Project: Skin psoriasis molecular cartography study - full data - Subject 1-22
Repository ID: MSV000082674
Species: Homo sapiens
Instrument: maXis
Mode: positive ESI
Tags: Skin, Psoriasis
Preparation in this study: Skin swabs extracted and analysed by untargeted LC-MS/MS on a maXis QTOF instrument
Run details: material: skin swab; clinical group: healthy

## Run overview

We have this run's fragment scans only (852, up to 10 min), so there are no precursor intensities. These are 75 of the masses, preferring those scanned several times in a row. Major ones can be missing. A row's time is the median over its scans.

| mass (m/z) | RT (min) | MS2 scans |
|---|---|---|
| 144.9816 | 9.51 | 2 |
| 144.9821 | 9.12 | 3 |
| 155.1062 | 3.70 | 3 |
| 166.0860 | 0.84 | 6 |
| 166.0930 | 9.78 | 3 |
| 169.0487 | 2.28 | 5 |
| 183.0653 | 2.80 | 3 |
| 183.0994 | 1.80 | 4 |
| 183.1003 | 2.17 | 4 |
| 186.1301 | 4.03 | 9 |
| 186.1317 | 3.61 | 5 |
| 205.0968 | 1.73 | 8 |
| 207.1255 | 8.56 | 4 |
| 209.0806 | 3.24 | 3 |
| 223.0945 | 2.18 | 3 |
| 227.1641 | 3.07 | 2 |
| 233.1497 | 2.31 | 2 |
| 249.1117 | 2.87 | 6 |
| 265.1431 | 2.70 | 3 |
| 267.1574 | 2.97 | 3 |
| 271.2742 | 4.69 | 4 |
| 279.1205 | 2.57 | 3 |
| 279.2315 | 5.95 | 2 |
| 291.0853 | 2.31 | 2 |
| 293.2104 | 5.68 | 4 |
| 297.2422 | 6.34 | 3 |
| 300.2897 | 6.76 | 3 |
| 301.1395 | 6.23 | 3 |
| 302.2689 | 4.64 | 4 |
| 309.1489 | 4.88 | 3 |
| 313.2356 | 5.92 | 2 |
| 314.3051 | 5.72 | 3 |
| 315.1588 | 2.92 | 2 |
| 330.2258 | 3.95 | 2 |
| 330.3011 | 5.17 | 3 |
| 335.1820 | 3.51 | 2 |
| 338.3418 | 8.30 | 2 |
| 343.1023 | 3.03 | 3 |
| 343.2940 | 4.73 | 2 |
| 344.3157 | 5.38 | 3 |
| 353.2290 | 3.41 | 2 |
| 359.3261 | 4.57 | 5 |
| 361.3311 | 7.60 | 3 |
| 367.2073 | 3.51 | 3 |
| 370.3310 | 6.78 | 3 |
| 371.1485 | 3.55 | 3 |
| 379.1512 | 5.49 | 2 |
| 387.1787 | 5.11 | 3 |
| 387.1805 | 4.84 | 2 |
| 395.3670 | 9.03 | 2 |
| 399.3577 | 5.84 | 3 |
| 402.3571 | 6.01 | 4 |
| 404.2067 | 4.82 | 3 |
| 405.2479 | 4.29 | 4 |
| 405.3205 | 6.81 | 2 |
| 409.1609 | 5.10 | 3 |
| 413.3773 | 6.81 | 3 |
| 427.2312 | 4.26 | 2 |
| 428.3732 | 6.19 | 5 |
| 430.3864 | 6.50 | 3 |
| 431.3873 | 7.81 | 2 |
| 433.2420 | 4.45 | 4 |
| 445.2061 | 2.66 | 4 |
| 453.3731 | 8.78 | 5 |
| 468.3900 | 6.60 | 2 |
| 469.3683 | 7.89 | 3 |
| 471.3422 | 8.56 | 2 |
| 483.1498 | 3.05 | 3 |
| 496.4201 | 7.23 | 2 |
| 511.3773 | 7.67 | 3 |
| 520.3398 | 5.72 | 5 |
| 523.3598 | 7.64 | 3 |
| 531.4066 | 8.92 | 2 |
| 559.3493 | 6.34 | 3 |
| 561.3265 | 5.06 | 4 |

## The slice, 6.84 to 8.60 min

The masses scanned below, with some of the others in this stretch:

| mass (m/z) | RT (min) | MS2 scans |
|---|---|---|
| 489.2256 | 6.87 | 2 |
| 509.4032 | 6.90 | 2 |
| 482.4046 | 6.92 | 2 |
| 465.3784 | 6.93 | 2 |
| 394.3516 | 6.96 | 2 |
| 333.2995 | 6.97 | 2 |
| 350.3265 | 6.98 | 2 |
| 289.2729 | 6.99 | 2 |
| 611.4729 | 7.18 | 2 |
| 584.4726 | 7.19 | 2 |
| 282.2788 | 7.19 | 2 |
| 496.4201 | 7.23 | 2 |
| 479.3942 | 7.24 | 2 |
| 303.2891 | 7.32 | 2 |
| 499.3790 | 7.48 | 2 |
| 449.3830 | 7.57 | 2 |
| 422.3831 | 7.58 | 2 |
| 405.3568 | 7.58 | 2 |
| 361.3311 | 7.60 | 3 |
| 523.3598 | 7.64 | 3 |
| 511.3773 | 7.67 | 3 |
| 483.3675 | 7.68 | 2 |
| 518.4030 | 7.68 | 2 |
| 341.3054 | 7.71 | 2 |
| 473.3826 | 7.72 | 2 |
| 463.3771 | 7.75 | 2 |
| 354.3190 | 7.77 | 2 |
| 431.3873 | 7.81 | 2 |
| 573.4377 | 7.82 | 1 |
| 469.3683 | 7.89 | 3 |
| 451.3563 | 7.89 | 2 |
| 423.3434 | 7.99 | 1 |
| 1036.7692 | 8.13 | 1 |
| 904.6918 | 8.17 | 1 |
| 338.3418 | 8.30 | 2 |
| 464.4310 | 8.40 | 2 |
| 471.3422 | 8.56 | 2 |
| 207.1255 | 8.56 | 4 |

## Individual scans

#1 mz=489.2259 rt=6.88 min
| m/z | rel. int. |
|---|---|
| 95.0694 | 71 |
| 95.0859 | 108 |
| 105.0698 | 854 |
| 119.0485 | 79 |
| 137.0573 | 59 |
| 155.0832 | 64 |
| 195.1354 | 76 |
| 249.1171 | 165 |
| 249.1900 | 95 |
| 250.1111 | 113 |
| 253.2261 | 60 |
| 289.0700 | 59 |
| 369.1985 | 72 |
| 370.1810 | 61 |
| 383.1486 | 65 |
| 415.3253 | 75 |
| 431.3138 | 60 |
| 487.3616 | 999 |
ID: Ion formula probably C30H33O6+. Another ion of the same compound would help confirm this.

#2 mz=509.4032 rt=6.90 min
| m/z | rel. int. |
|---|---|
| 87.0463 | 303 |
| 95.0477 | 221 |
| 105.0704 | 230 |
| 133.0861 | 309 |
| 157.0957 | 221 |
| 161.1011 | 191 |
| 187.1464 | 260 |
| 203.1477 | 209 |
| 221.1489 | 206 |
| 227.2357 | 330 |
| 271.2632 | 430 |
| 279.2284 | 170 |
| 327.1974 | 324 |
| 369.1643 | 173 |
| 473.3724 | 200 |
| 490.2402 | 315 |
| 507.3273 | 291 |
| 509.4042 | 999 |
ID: Ion formula probably C27H57O8+. A better scan would help confirm this. Much of the strong signal is not assigned to this ion.

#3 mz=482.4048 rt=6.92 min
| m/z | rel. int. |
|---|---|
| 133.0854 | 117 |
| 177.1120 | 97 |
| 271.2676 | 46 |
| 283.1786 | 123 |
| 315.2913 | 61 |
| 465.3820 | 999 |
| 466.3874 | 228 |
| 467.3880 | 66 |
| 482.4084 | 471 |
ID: Ion formula probably C25H56NO7+. Another ion of the same compound would help confirm this.

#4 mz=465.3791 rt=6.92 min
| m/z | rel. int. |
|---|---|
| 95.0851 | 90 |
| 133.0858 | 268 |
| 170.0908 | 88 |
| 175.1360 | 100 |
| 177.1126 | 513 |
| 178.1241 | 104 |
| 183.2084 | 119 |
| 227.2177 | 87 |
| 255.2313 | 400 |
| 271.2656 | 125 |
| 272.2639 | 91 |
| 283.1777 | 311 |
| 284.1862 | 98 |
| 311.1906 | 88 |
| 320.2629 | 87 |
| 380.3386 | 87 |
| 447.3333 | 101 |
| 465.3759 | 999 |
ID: Ion formula probably C25H53O7+.

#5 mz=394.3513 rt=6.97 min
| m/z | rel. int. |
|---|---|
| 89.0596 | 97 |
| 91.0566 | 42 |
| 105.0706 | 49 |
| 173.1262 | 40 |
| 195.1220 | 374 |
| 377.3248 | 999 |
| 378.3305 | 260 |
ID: Ion C21H48NO5+, likely [M+NH4]+ of C21H44O5; structure open. Confidence 0.93.
Ranked candidates for C21H44O5 [M+NH4]+:
24% 2-[2-[2-(2-tridecoxyethoxy)ethoxy]ethoxy]ethanol, CCCCCCCCCCCCCOCCOCCOCCOCCO
10% 2-[2-[2-[2-(11-methyldodecoxy)ethoxy]ethoxy]ethoxy]ethanol, CC(C)CCCCCCCCCCOCCOCCOCCOCCO
3% CCCCCCCCCC(C)CCOCCOCCOCCOCCO (in silico)
63% other
Peak assignments:
m/z 105.0706 C8H9+
m/z 195.1220 C8H19O5+
m/z 377.3248 C21H45O5+

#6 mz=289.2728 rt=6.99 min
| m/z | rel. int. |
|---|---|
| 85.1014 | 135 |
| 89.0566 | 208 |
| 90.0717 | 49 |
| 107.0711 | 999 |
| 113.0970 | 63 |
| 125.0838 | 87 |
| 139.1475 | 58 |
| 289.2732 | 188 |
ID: Ion C17H37O3+, likely [M+H]+ of C17H36O3; structure open. Confidence 0.96.
Ranked candidates for C17H36O3 [M+H]+:
39% 2-(2-tridecoxyethoxy)ethanol, CCCCCCCCCCCCCOCCOCCO
4% 2-[2-(11-methyldodecoxy)ethoxy]ethanol, CC(C)CCCCCCCCCCOCCOCCO
57% other
Peak assignments:
m/z 85.1014 C6H13+
m/z 107.0711 C4H11O3+
m/z 113.0970 C7H13O+
m/z 139.1475 C10H19+
m/z 289.2732 C17H37O3+ precursor

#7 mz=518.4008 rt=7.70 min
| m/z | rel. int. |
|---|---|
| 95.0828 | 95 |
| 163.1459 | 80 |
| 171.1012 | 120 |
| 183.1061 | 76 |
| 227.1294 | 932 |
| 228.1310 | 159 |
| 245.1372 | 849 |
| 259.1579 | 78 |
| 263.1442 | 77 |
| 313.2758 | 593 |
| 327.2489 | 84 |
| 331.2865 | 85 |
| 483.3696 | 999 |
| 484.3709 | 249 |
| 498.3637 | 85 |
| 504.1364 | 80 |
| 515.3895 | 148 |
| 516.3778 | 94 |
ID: Ion formula C28H56NO7+; adduct and structure open. Confidence 1.00.
Peak assignments:
m/z 171.1012 C9H15O3+
m/z 227.1294 C15H17NO+•
m/z 245.1372 C12H21O5+
m/z 313.2758 C19H37O3+
m/z 331.2865 C19H39O4+
m/z 483.3696 C28H51O6+

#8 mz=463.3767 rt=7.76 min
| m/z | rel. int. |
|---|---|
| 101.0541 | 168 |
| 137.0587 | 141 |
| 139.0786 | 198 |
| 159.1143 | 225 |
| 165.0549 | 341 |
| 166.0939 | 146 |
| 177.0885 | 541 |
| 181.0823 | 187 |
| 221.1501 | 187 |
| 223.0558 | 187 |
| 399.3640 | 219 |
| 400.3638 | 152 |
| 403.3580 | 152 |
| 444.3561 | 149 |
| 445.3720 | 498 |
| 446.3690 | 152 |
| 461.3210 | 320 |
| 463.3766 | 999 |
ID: Ion formula probably C29H51O4+. Much of the strong signal is not assigned to this ion.

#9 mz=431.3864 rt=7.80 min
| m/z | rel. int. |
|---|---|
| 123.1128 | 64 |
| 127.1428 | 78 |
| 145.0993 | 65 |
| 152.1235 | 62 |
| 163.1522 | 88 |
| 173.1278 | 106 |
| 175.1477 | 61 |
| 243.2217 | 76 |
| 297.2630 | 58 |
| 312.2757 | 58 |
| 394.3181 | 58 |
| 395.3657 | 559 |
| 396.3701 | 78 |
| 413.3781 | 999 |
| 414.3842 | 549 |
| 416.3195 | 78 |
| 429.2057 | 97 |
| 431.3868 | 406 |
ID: Ion formula C29H51O2+; adduct and structure open. Confidence 0.95.
Peak assignments:
m/z 175.1477 C13H19+
m/z 395.3657 C29H47+
m/z 413.3781 C29H49O+
m/z 414.3842 C29H50O+•
m/z 431.3868 C29H51O2+ precursor

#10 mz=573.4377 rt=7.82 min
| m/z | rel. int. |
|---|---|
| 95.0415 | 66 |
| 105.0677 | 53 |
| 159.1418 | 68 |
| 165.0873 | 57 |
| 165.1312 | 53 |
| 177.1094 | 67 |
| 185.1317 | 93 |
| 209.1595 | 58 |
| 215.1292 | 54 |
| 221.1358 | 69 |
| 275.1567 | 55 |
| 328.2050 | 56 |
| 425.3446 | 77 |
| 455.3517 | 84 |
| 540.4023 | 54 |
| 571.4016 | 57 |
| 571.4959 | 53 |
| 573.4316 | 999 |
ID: Ion formula probably C30H62NaO8+. Another ion of the same compound would help confirm this.

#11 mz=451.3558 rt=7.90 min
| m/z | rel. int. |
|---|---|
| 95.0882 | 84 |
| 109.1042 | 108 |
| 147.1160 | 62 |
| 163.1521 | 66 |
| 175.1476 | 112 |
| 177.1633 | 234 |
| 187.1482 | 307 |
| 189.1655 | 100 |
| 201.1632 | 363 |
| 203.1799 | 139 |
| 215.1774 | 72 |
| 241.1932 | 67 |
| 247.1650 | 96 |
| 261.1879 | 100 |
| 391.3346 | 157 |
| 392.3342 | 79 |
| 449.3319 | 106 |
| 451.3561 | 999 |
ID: Ion formula C31H47O2+; adduct and structure open. Confidence 0.95.
Peak assignments:
m/z 147.1160 C11H15+
m/z 175.1476 C13H19+
m/z 177.1633 C13H21+
m/z 187.1482 C14H19+
m/z 201.1632 C15H21+
m/z 203.1799 C15H23+
m/z 241.1932 C18H25+
m/z 391.3346 C29H43+
m/z 451.3561 C31H47O2+ precursor

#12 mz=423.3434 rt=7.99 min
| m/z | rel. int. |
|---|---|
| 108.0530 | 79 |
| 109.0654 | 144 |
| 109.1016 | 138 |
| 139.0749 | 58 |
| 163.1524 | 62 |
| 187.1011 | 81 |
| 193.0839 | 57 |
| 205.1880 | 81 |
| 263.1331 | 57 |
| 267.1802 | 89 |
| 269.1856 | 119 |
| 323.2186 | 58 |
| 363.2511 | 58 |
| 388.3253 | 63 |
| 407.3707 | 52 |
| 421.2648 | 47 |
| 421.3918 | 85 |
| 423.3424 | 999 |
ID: Fragments with one fitting formula: 109.1016 C8H13+, 109.0654 C7H9O+.

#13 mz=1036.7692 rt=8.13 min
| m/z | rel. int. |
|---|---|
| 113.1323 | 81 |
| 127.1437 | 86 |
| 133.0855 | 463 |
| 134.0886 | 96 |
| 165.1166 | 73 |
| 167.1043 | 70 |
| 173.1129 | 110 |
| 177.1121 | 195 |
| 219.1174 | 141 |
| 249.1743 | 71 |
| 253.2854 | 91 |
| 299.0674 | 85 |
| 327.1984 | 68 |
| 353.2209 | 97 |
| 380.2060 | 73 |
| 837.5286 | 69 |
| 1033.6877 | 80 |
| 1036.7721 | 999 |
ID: Fragments with one fitting formula: 113.1323 C8H17+.

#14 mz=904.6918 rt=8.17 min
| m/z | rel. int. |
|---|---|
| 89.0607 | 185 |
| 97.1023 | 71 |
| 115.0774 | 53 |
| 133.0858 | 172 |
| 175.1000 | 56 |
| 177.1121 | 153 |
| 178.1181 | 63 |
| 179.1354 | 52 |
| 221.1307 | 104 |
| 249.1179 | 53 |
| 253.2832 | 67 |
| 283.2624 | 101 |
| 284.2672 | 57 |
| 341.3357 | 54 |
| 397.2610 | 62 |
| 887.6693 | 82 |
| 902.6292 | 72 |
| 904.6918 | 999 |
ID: Precursor loses NH3 to 887.6693. Fragments with one fitting formula: 97.1023 C7H13+, 89.0607 C4H9O2+. Possible markers: 89.0607 (polyethylene glycol unit).

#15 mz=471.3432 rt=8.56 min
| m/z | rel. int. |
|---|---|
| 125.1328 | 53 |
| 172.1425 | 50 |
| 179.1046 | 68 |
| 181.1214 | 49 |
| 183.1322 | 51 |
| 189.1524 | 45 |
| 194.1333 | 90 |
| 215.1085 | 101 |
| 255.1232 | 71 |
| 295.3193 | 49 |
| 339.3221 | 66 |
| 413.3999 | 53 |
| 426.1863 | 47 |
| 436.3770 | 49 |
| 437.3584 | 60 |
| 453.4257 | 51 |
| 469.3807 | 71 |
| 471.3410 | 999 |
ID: Fragments with one fitting formula: 125.1328 C9H17+.

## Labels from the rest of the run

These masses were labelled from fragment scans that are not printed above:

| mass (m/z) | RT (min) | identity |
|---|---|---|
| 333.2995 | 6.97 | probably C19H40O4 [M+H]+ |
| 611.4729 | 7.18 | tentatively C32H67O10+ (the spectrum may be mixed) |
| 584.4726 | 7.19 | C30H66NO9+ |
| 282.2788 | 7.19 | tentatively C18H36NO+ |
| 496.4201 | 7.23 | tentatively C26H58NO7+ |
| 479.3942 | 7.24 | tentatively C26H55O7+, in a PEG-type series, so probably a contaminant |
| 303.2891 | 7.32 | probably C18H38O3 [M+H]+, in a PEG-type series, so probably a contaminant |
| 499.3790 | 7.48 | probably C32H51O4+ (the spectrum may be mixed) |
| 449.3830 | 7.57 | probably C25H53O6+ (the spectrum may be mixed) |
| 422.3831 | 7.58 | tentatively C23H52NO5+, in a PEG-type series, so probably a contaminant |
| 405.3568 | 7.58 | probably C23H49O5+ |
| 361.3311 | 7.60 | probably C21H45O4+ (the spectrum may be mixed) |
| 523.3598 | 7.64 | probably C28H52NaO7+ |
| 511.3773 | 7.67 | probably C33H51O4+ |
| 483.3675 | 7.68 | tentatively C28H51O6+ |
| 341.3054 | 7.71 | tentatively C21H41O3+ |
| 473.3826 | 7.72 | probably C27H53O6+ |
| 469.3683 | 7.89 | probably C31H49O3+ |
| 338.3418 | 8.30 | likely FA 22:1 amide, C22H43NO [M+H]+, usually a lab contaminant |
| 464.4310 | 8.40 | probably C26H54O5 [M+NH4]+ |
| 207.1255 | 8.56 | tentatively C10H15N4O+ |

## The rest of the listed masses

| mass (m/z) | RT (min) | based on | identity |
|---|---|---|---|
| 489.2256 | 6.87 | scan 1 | tentatively C30H33O6+ |
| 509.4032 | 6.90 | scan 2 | tentatively C27H57O8+ (the spectrum may be mixed) |
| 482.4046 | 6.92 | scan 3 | tentatively C25H56NO7+, in a PEG-type series, so probably a contaminant |
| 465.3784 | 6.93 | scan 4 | tentatively C25H53O7+ |
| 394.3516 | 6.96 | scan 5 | probably C21H44O5 [M+NH4]+, in a PEG-type series, so probably a contaminant |
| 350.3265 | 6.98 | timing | probably [M+NH4]+ of the molecule that gives 333.2995 (C19H40O4) |
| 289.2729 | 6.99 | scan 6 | probably C17H36O3 [M+H]+ |
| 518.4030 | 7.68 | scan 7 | C28H56NO7+ |
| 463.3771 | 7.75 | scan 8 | tentatively C29H51O4+ (the spectrum may be mixed) |
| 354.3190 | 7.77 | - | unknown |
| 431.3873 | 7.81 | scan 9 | C29H51O2+ |
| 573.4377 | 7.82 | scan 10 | tentatively C30H62NaO8+ |
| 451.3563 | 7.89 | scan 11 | C31H47O2+ |
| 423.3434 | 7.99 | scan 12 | unknown |
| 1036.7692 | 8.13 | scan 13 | unknown |
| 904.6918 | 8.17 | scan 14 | unknown |
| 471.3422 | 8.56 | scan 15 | unknown |

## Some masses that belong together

- At 6.97 min, 2 masses probably come from one molecule, C19H40O4: 333.2995 [M+H]+ and 350.3265 [M+NH4]+.